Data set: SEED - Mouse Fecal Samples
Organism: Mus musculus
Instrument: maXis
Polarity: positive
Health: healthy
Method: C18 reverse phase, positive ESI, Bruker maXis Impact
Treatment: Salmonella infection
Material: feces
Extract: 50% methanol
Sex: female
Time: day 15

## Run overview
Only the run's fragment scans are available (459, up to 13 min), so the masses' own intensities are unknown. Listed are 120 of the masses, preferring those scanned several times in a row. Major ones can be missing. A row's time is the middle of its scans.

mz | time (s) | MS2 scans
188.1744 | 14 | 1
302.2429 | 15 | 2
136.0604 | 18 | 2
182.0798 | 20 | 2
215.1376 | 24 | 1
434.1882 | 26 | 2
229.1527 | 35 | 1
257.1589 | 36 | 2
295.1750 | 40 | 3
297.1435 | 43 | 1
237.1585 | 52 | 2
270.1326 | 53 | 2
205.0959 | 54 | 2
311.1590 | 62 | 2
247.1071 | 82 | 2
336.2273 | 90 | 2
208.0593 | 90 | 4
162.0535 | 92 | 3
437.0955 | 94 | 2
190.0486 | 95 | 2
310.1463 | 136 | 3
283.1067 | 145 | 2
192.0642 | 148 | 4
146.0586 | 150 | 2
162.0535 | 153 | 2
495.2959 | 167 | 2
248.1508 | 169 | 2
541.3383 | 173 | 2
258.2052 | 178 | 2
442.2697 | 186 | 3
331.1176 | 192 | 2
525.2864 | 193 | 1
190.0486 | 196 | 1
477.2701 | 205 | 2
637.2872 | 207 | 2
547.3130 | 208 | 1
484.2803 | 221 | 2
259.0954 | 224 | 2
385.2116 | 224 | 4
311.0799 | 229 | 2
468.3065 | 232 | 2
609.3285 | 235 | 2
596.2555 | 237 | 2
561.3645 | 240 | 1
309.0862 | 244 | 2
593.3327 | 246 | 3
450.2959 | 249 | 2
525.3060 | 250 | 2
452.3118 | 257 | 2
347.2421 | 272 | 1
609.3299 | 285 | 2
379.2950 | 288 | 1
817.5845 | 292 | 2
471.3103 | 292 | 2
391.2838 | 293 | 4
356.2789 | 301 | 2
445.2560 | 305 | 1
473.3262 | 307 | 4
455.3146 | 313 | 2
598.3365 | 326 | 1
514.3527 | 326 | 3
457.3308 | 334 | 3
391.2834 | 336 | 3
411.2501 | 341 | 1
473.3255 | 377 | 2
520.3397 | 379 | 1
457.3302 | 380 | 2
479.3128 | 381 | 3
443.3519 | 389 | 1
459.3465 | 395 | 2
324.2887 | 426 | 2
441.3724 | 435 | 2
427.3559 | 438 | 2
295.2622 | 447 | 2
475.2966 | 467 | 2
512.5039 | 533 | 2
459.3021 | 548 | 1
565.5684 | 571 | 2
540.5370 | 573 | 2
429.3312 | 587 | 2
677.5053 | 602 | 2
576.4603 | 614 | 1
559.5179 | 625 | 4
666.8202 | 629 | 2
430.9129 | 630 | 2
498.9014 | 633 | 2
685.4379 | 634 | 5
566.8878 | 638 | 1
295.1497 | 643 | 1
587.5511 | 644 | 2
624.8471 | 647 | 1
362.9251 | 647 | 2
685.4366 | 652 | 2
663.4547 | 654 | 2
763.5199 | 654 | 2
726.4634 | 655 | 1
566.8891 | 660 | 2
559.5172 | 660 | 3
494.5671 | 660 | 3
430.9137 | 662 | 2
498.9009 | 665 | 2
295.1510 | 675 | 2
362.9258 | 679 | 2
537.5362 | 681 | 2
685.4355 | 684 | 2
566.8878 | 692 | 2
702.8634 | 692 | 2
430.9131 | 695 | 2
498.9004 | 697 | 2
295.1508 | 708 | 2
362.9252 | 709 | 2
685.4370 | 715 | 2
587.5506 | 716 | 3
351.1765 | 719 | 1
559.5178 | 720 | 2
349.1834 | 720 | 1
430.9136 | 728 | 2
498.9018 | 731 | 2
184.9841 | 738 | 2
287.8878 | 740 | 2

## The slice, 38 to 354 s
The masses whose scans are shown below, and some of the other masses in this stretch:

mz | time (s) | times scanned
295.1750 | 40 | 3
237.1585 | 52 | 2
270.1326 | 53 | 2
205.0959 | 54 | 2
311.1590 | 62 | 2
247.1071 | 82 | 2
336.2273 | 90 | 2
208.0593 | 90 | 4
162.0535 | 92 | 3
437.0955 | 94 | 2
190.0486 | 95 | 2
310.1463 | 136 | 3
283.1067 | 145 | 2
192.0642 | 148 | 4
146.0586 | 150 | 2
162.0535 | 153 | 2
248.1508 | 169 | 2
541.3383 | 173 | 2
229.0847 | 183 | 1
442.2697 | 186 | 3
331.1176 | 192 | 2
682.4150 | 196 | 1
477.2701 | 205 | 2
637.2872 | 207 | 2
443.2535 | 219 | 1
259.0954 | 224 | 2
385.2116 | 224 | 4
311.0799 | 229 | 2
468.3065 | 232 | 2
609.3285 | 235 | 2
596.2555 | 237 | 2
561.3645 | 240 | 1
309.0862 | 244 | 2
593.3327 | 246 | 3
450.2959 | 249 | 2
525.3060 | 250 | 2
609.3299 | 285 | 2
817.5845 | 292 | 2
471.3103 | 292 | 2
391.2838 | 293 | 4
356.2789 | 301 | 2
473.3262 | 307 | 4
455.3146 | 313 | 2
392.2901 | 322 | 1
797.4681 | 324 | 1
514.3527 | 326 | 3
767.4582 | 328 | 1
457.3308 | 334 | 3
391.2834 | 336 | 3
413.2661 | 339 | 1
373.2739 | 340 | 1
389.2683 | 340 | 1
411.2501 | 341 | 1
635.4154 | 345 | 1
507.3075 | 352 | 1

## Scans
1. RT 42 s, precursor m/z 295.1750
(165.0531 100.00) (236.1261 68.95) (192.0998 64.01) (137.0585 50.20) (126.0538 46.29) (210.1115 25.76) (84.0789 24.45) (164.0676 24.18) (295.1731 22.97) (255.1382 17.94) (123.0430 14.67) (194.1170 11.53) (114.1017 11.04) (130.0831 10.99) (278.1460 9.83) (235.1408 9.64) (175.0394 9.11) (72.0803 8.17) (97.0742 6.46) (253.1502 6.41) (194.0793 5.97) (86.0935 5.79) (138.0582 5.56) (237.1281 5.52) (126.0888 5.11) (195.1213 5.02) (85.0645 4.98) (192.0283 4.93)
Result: Likely formula C14H22N4O3 ([M+H]+, ion C14H23N4O3+).
Structure candidates for C14H22N4O3 [M+H]+, most likely first: 0.17 N=C(N)NCCCCNC(=O)CCc1cc(O)cc(O)c1 (in silico); 0.83 something else
Fragment ions: 72.0803 C4H10N+; 84.0789 C5H10N+; 85.0645 C5H9O+; 97.0742 C5H9N2+; 114.1017 C5H12N3+; 123.0430 C7H7O2+; 126.0538 C6H8NO2+; 137.0585 C8H9O2+; 164.0676 C7H8N4O+•; 165.0531 C9H9O3+; 192.0998 C11H14NO2+; 194.0793 C10H12NO3+; 194.1170 C11H16NO2+; 210.1115 C11H16NO3+ loss of C3H7N3; 235.1408 C13H19N2O2+ loss of CH4N2O; 236.1261 C13H18NO3+ loss of CH5N3; 278.1460 C14H20N3O3+ loss of NH3; 295.1731 precursor

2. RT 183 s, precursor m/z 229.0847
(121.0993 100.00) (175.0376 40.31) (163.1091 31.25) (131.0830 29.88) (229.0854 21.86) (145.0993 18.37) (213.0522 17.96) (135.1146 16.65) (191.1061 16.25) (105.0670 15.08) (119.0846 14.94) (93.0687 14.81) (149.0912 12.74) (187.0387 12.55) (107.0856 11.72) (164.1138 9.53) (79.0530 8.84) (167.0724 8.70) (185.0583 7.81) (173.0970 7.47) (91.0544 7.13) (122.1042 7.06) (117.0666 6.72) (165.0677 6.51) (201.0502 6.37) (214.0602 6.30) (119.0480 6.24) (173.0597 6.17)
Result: Tentative composition C14H13O3+. This scan alone may not settle the call. Some main peaks are unassigned, so the spectrum may be mixed.

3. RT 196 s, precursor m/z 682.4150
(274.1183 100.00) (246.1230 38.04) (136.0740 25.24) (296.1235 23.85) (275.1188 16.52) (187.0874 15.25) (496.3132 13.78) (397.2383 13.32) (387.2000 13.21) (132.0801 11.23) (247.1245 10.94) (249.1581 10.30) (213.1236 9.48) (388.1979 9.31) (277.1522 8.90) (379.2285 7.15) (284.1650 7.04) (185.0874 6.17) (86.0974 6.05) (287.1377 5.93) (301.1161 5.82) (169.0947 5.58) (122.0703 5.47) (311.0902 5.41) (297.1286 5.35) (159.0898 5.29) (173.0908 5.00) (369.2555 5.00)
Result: Likely formula C32H55N7O9 ([M+H]+, ion C32H56N7O9+). This scan alone may not settle the call.
Fragment ions: 122.0703 C6H8N3+; 132.0801 C9H10N+; 136.0740 C8H10NO+; 159.0898 C10H11N2+; 169.0947 C8H13N2O2+; 173.0908 C7H13N2O3+; 249.1581 C14H21N2O2+; 277.1522 C15H21N2O3+; 284.1650 C7H22N7O5+; 287.1377 C16H19N2O3+; 388.1979 C12H30N5O9+; 496.3132 C29H42N3O4+

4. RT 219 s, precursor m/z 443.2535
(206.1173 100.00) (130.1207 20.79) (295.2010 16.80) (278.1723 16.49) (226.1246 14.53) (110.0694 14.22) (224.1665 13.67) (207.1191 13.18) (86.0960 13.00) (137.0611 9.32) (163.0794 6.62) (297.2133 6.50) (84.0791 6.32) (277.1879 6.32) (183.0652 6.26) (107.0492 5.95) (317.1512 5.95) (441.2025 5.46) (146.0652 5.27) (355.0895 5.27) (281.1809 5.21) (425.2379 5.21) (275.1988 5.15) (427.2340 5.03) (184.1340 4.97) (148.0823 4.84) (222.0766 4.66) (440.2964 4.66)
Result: Small ions: 107.0492 C7H7O+, 86.0960 C5H12N+, 84.0791 C5H10N+. Formula: undetermined. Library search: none.

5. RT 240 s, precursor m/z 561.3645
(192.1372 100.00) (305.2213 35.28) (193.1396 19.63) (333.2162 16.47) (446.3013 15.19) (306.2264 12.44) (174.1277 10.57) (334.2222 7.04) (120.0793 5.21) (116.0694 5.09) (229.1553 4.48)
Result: Small ions: 120.0793 C8H10N+, 116.0694 C5H10NO2+. Formula: undetermined. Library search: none.

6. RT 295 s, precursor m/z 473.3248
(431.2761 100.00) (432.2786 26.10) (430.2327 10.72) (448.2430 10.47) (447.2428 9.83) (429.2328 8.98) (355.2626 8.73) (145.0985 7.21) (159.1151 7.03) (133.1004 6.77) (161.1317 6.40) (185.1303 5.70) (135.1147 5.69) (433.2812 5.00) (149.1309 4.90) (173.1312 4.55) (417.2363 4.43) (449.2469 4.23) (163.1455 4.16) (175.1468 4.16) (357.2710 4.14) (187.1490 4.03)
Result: Likely formula C29H44O5 ([M+H]+, ion C29H45O5+). This scan alone may not settle the call.
Fragment ions: 133.1004 C10H13+; 135.1147 C10H15+; 145.0985 C11H13+; 149.1309 C11H17+; 159.1151 C12H15+; 161.1317 C12H17+; 163.1455 C12H19+; 173.1312 C13H17+; 175.1468 C13H19+; 185.1303 C14H17+; 355.2626 C24H35O2+; 431.2761 C26H39O5+ loss of C3H6

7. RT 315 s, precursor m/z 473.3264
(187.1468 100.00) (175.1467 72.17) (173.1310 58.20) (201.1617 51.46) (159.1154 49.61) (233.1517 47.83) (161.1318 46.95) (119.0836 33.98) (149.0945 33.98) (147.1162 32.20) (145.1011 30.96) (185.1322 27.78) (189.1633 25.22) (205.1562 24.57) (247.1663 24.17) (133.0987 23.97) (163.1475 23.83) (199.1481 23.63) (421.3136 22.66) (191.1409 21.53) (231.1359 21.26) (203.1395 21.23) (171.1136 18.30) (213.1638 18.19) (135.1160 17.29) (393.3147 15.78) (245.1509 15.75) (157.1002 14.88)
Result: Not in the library, but it fragments like ilexgeninA (CC1CCC2(C(=O)O)CCC3(C)C(=CCC4C5(C)CCC(O)C(C)(C(=O)O)C5CCC43C)C2C1(C)O) offset by -30.0106 = -CH2O. Formula C29H44O5, [M+H]+. Treat the relationship as a lead only.
Fragment ions: 119.0836 C9H11+; 133.0987 C10H13+; 135.1160 C10H15+; 145.1011 C11H13+; 147.1162 C11H15+; 157.1002 C12H13+; 159.1154 C12H15+; 161.1318 C12H17+; 163.1475 C12H19+; 173.1310 C13H17+; 175.1467 C13H19+; 185.1322 C14H17+; 187.1468 C14H19+; 189.1633 C14H21+; 191.1409 C13H19O+; 201.1617 C15H21+; 247.1663 C16H23O2+

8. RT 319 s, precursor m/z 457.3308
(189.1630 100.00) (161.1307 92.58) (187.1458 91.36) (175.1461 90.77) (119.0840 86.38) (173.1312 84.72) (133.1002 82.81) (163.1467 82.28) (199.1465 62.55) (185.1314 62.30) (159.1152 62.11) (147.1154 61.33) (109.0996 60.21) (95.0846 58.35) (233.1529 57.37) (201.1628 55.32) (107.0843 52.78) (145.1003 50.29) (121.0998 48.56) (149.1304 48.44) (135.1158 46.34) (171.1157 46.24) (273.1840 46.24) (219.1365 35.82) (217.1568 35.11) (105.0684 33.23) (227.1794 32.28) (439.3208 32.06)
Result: Likely formula C29H44O4 ([M+H]+, ion C29H45O4+).
Structure candidates for C29H44O4 [M+H]+, most likely first: 0.17 30-Norhederagenin, C=C1CCC2(C(=O)O)CCC3(C)C(=CCC4C5(C)CCC(O)C(C)(CO)C5CCC43C)C2C1; 0.83 something else
Fragment ions: 95.0846 C7H11+; 105.0684 C8H9+; 107.0843 C8H11+; 109.0996 C8H13+; 119.0840 C9H11+; 121.0998 C9H13+; 133.1002 C10H13+; 135.1158 C10H15+; 145.1003 C11H13+; 147.1154 C11H15+; 149.1304 C11H17+; 159.1152 C12H15+; 161.1307 C12H17+; 163.1467 C12H19+; 171.1157 C13H15+; 173.1312 C13H17+; 175.1461 C13H19+; 185.1314 C14H17+; 187.1458 C14H19+; 189.1630 C14H21+; 199.1465 C15H19+; 201.1628 C15H21+; 217.1568 C15H21O+; 219.1365 C14H19O2+; 233.1529 C15H21O2+; 273.1840 C18H25O2+

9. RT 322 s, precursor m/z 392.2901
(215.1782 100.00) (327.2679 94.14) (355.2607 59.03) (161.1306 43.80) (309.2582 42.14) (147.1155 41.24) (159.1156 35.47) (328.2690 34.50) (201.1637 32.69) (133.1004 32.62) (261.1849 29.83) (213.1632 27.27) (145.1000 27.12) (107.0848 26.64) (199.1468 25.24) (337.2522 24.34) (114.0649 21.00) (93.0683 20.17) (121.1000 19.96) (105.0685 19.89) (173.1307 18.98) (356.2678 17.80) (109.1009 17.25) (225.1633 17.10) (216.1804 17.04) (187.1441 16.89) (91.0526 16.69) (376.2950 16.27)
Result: Neutral losses: 2 H2O to 356.2678. Small ions: 173.1307 C13H17+, 161.1306 C12H17+, 159.1156 C12H15+, 147.1155 C11H15+, 145.1000 C11H13+, 133.1004 C10H13+, 121.1000 C9H13+, 109.1009 C8H13+, 107.0848 C8H11+, 105.0685 C8H9+. Formula: undetermined. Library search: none.

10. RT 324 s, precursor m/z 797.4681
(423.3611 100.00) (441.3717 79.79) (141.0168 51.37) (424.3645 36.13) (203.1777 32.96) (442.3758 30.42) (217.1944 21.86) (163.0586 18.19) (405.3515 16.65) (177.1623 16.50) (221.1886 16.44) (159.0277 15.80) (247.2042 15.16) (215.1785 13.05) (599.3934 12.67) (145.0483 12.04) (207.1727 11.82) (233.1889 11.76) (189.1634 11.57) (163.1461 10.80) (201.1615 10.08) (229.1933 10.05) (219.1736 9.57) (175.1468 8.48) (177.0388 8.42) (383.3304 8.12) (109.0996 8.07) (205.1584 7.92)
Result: [M+H]+ of C42H68O14; a weak lead is Soyasaponin III, CC1(C)CC(O)C2(C)CCC3(C)C(=CCC4C5(C)CCC(OC6OC(C(=O)O)C(O)C(O)C6OC6OC(CO)C(O)C(O)C6O)C(C)(CO)C5CCC43C)C2C1 or something close to it.
Fragment ions: 109.0996 C8H13+; 141.0168 C6H5O4+; 145.0483 C6H9O4+; 159.0277 C6H7O5+; 163.0586 C6H11O5+; 163.1461 C12H19+; 175.1468 C13H19+; 177.0388 C6H9O6+; 177.1623 C13H21+; 189.1634 C14H21+; 201.1615 C15H21+; 203.1777 C15H23+; 205.1584 C14H21O+; 207.1727 C14H23O+; 215.1785 C16H23+; 217.1944 C16H25+; 219.1736 C15H23O+; 221.1886 C15H25O+; 229.1933 C17H25+; 233.1889 C16H25O+; 247.2042 C17H27O+; 405.3515 C23H49O5+; 423.3611 C30H47O+; 441.3717 C30H49O2+; 599.3934 C29H59O12+

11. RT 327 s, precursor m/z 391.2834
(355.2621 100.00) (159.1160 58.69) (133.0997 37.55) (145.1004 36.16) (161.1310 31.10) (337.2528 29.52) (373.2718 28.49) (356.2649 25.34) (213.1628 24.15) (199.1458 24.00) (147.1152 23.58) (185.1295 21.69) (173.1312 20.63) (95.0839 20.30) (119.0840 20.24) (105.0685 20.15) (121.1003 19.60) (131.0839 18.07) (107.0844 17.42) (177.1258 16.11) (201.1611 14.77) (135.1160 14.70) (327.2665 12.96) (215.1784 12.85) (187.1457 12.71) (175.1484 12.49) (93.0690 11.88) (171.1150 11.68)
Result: The ion is C24H39O4+. Likely class: Steroids and steroid derivatives. May be an in-source fragment.
Fragment ions: 93.0690 C7H9+; 95.0839 C7H11+; 105.0685 C8H9+; 107.0844 C8H11+; 119.0840 C9H11+; 121.1003 C9H13+; 131.0839 C10H11+; 133.0997 C10H13+; 135.1160 C10H15+; 145.1004 C11H13+; 147.1152 C11H15+; 159.1160 C12H15+; 161.1310 C12H17+; 171.1150 C13H15+; 173.1312 C13H17+; 177.1258 C12H17O+; 185.1295 C14H17+; 187.1457 C14H19+; 199.1458 C15H19+; 201.1611 C15H21+; 213.1628 C16H21+; 215.1784 C16H23+; 327.2665 C23H35O+ loss of CH2O2 + H2O; 355.2621 C24H35O2+ loss of 2 H2O; 373.2718 C24H37O3+ loss of H2O

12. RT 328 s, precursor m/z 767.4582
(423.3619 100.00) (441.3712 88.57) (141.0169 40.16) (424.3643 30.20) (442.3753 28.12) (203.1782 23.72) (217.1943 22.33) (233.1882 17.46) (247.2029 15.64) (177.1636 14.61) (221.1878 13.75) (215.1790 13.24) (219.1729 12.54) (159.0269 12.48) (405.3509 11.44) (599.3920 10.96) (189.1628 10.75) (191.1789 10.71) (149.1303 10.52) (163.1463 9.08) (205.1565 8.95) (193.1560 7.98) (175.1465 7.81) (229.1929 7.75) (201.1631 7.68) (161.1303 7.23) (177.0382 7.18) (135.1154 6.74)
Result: The ion is C41H67O13+.
Fragment ions: 135.1154 C10H15+; 141.0169 C6H5O4+; 149.1303 C11H17+; 159.0269 C6H7O5+; 161.1303 C12H17+; 163.1463 C12H19+; 175.1465 C13H19+; 177.0382 C6H9O6+; 189.1628 C14H21+; 191.1789 C14H23+; 193.1560 C13H21O+; 201.1631 C15H21+; 203.1782 C15H23+; 205.1565 C14H21O+; 215.1790 C16H23+; 217.1943 C16H25+; 219.1729 C15H23O+; 221.1878 C15H25O+; 229.1929 C17H25+; 233.1882 C16H25O+; 247.2029 C17H27O+; 441.3712 C30H49O2+

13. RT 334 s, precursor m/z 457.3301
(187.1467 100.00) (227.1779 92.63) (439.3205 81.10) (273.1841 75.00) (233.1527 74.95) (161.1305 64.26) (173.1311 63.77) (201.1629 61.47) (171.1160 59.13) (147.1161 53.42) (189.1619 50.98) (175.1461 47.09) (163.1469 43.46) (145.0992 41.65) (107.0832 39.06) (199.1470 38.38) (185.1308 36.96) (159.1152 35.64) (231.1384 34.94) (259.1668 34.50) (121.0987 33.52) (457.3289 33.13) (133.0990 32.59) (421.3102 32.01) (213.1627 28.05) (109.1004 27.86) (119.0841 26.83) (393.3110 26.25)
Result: Likely formula C29H44O4 ([M+H]+, ion C29H45O4+).
Structure candidates for C29H44O4 [M+H]+, most likely first: 0.17 30-Norhederagenin, C=C1CCC2(C(=O)O)CCC3(C)C(=CCC4C5(C)CCC(O)C(C)(CO)C5CCC43C)C2C1; 0.83 something else
Fragment ions: 109.1004 C8H13+; 119.0841 C9H11+; 121.0987 C9H13+; 133.0990 C10H13+; 145.0992 C11H13+; 147.1161 C11H15+; 159.1152 C12H15+; 161.1305 C12H17+; 163.1469 C12H19+; 171.1160 C13H15+; 173.1311 C13H17+; 175.1461 C13H19+; 185.1308 C14H17+; 187.1467 C14H19+; 189.1619 C14H21+; 199.1470 C15H19+; 201.1629 C15H21+; 213.1627 C16H21+; 227.1779 C17H23+; 233.1527 C15H21O2+; 259.1668 C17H23O2+; 273.1841 C18H25O2+; 393.3110 C28H41O+ loss of CH2O2 + H2O; 457.3289 precursor

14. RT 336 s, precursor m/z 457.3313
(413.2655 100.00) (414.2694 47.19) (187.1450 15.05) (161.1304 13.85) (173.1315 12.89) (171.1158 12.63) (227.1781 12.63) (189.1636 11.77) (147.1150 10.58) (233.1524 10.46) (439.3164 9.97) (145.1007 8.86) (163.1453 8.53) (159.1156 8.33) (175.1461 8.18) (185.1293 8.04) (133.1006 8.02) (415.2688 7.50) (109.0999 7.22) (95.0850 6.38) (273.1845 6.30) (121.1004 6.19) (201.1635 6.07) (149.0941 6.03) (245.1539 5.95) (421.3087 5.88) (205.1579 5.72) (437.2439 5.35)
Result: The ion is C29H45O4+.
Fragment ions: 95.0850 C7H11+; 109.0999 C8H13+; 121.1004 C9H13+; 133.1006 C10H13+; 145.1007 C11H13+; 147.1150 C11H15+; 149.0941 C10H13O+; 159.1156 C12H15+; 161.1304 C12H17+; 171.1158 C13H15+; 173.1315 C13H17+; 175.1461 C13H19+; 185.1293 C14H17+; 187.1450 C14H19+; 201.1635 C15H21+; 205.1579 C14H21O+; 227.1781 C17H23+; 233.1524 C15H21O2+; 413.2655 C26H37O4+ loss of C3H8; 421.3087 C29H41O2+ loss of 2 H2O; 439.3164 C29H43O3+ loss of H2O

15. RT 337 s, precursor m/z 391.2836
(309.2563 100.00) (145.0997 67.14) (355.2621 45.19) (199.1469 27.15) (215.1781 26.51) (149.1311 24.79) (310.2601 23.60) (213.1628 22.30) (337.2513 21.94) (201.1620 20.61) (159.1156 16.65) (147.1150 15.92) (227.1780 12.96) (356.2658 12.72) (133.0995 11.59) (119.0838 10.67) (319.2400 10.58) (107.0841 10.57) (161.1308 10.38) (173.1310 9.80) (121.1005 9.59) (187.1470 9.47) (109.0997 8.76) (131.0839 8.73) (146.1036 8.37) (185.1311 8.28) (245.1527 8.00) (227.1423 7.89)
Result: [M+H]+ of 12-Ketolithocholic acid (C24H38O4); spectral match. CC(CCC(=O)O)C1CCC2C3CCC4CC(O)CCC4(C)C3CC(=O)C12C. Belongs to Steroids and steroid derivatives.
Fragment ions: 107.0841 C8H11+; 109.0997 C8H13+; 119.0838 C9H11+; 121.1005 C9H13+; 131.0839 C10H11+; 133.0995 C10H13+; 145.0997 C11H13+; 147.1150 C11H15+; 149.1311 C11H17+; 159.1156 C12H15+; 161.1308 C12H17+; 173.1310 C13H17+; 185.1311 C14H17+; 187.1470 C14H19+; 199.1469 C15H19+; 201.1620 C15H21+; 213.1628 C16H21+; 215.1781 C16H23+; 227.1780 C17H23+; 245.1527 C16H21O2+; 309.2563 C23H33+; 319.2400 C24H31+; 337.2513 C24H33O+ loss of 3 H2O; 355.2621 C24H35O2+ loss of 2 H2O

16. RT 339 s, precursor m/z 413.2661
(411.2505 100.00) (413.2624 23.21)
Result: Appears at about the same time as scan 15, and the two masses fit one molecule, C24H38O4, as [M+H]+ there and [M+Na]+ here. That would make the ion C24H38NaO4+.

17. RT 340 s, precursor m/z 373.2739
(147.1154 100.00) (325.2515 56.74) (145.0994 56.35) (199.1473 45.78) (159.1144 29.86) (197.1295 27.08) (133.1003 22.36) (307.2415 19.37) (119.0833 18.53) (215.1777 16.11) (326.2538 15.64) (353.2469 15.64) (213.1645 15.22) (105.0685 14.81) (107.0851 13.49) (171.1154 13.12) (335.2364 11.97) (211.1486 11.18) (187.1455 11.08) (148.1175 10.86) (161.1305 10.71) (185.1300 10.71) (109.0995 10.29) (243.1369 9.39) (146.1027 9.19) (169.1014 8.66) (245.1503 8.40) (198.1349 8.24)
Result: Elutes with scan 15, and together they fit one molecule, C24H38O4, as [M+H]+ there and [M+H-H2O]+ here. So this ion is probably C24H37O3+.
Fragment ions: 105.0685 C8H9+; 107.0851 C8H11+; 109.0995 C8H13+; 119.0833 C9H11+; 133.1003 C10H13+; 145.0994 C11H13+; 147.1154 C11H15+; 159.1144 C12H15+; 161.1305 C12H17+; 171.1154 C13H15+; 185.1300 C14H17+; 187.1455 C14H19+; 197.1295 C15H17+; 199.1473 C15H19+; 215.1777 C16H23+; 243.1369 C16H19O2+; 245.1503 C16H21O2+; 307.2415 C23H31+; 325.2515 C23H33O+ loss of CH4O2

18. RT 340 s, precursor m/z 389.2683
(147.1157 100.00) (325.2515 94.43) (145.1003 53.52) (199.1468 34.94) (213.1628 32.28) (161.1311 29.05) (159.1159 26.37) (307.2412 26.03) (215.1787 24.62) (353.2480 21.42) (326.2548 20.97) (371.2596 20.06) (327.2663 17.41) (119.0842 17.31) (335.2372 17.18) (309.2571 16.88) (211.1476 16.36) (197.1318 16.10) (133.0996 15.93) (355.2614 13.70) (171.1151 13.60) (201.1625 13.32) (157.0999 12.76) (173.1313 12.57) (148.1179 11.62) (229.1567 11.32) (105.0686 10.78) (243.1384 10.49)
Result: The ion is C24H37O4+. Likely class: Steroids and steroid derivatives.
Fragment ions: 105.0686 C8H9+; 119.0842 C9H11+; 133.0996 C10H13+; 145.1003 C11H13+; 147.1157 C11H15+; 157.0999 C12H13+; 159.1159 C12H15+; 161.1311 C12H17+; 171.1151 C13H15+; 173.1313 C13H17+; 197.1318 C15H17+; 199.1468 C15H19+; 201.1625 C15H21+; 211.1476 C16H19+; 213.1628 C16H21+; 215.1787 C16H23+; 229.1567 C16H21O+; 307.2412 C23H31+; 309.2571 C23H33+ loss of CH4O4; 325.2515 C23H33O+ loss of CH2O2 + H2O; 327.2663 C23H35O+ loss of CH2O3

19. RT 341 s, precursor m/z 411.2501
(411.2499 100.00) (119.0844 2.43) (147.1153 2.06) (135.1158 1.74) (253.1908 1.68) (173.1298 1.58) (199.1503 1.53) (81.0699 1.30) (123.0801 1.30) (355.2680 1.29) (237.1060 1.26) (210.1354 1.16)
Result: Tentative composition C24H36NaO4+.
Structure candidates for C24H36O4 [M+Na]+, most likely first: 0.11 28-Acetoxy-15alpha-hydroxymansumbinone, CC(=O)OCC1(C)C(=O)CCC2(C)C1CCC1(C)C2CCC2C=CC(O)C21C; 0.89 something else
Fragment ions: 81.0699 C6H9+; 119.0844 C9H11+; 123.0801 C8H11O+; 135.1158 C10H15+; 147.1153 C11H15+; 237.1060 C11H18NaO4+; 411.2499 precursor

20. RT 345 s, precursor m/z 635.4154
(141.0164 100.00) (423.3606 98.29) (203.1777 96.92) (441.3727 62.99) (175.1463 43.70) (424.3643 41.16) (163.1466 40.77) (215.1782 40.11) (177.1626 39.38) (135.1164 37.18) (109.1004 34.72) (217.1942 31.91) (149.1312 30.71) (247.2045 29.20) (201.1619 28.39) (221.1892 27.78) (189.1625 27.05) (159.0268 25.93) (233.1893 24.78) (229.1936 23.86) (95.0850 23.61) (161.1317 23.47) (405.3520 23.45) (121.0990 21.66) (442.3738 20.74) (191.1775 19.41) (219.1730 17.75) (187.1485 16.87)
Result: Likely formula C36H58O9 ([M+H]+, ion C36H59O9+).
Structure candidates for C36H58O9 [M+H]+, most likely first: 0.17 soyasapogenol B 3-O-beta-glucuronide, CC1(C)CC(O)C2(C)CCC3(C)C(=CCC4C5(C)CCC(OC6OC(C(=O)O)C(O)C(O)C6O)C(C)(CO)C5CCC43C)C2C1; 0.83 something else
Fragment ions: 95.0850 C7H11+; 109.1004 C8H13+; 121.0990 C9H13+; 135.1164 C10H15+; 141.0164 C6H5O4+; 149.1312 C11H17+; 159.0268 C6H7O5+; 161.1317 C12H17+; 163.1466 C12H19+; 175.1463 C13H19+; 177.1626 C13H21+; 189.1625 C14H21+; 191.1775 C14H23+; 201.1619 C15H21+; 203.1777 C15H23+; 215.1782 C16H23+; 217.1942 C16H25+; 219.1730 C15H23O+; 221.1892 C15H25O+; 229.1936 C17H25+; 233.1893 C16H25O+; 247.2045 C17H27O+; 405.3520 C23H49O5+; 423.3606 C30H47O+

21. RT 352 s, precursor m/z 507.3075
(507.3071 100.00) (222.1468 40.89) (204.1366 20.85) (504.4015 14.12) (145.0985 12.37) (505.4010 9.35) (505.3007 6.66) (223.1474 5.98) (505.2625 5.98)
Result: The ion is C30H44NaO5+. Another ion of the same compound would help confirm this.

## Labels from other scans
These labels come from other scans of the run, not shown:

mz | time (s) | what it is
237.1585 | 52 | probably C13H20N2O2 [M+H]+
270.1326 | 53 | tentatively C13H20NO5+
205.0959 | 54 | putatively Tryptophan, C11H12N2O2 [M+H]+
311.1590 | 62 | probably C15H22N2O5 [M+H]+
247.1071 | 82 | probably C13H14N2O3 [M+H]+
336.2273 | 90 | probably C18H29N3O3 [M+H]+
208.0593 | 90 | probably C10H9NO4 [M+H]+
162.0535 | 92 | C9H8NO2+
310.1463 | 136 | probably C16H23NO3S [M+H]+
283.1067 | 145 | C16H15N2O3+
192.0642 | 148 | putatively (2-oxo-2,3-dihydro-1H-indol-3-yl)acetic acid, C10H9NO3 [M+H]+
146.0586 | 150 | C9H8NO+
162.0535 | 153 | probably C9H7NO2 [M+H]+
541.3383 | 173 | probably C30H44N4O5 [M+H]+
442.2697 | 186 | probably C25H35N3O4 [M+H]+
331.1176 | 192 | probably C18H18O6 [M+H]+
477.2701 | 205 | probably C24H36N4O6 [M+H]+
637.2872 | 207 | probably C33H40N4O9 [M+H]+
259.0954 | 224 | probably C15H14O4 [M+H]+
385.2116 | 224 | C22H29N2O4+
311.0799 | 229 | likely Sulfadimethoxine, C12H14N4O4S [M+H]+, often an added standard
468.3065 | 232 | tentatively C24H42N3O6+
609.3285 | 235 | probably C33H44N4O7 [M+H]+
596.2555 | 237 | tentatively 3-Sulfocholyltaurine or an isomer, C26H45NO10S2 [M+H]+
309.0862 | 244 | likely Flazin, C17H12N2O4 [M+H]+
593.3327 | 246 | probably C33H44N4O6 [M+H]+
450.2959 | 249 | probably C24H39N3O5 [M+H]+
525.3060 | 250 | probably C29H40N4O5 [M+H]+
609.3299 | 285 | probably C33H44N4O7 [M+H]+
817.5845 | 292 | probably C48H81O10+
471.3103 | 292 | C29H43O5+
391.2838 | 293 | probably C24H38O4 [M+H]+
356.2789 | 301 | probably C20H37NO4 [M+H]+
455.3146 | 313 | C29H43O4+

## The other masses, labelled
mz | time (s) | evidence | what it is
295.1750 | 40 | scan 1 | probably C14H22N4O3 [M+H]+
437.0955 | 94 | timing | probably [2M+Na]+ of the molecule that gives 208.0593 (C10H9NO4)
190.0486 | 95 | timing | probably [M+H-H2O]+ of the molecule that gives 208.0593 (C10H9NO4)
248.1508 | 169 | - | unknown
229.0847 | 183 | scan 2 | tentatively C14H13O3+ (the spectrum may be mixed)
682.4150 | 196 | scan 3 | probably C32H55N7O9 [M+H]+
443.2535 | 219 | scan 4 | unknown
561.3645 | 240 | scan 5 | unknown
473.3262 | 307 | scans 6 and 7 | probably C29H44O5 [M+H]+
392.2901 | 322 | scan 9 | unknown
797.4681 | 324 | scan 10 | tentatively Soyasaponin III or an isomer, C42H68O14 [M+H]+
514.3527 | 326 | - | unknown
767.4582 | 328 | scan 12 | C41H67O13+
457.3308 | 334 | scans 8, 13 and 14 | probably C29H44O4 [M+H]+
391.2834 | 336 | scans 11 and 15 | putatively 12-Ketolithocholic acid, C24H38O4 [M+H]+
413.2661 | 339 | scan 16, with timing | probably [M+Na]+ of the molecule that gives 391.2834 (putatively 12-Ketolithocholic acid)
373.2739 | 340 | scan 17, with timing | probably [M+H-H2O]+ of the molecule that gives 391.2834 (putatively 12-Ketolithocholic acid)
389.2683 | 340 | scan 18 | C24H37O4+
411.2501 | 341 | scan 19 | tentatively C24H36NaO4+
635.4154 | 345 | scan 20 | probably C36H58O9 [M+H]+
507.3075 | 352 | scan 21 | probably C30H44NaO5+

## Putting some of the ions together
- At 90 s, 3 masses probably come from one molecule, C10H9NO4: 208.0593 [M+H]+, 190.0486 [M+H-H2O]+ and 437.0955 [2M+Na]+.
- At 336 s, 3 masses probably come from one molecule, putatively 12-Ketolithocholic acid (C24H38O4): 391.2834 [M+H]+, 413.2661 [M+Na]+ and 373.2739 [M+H-H2O]+.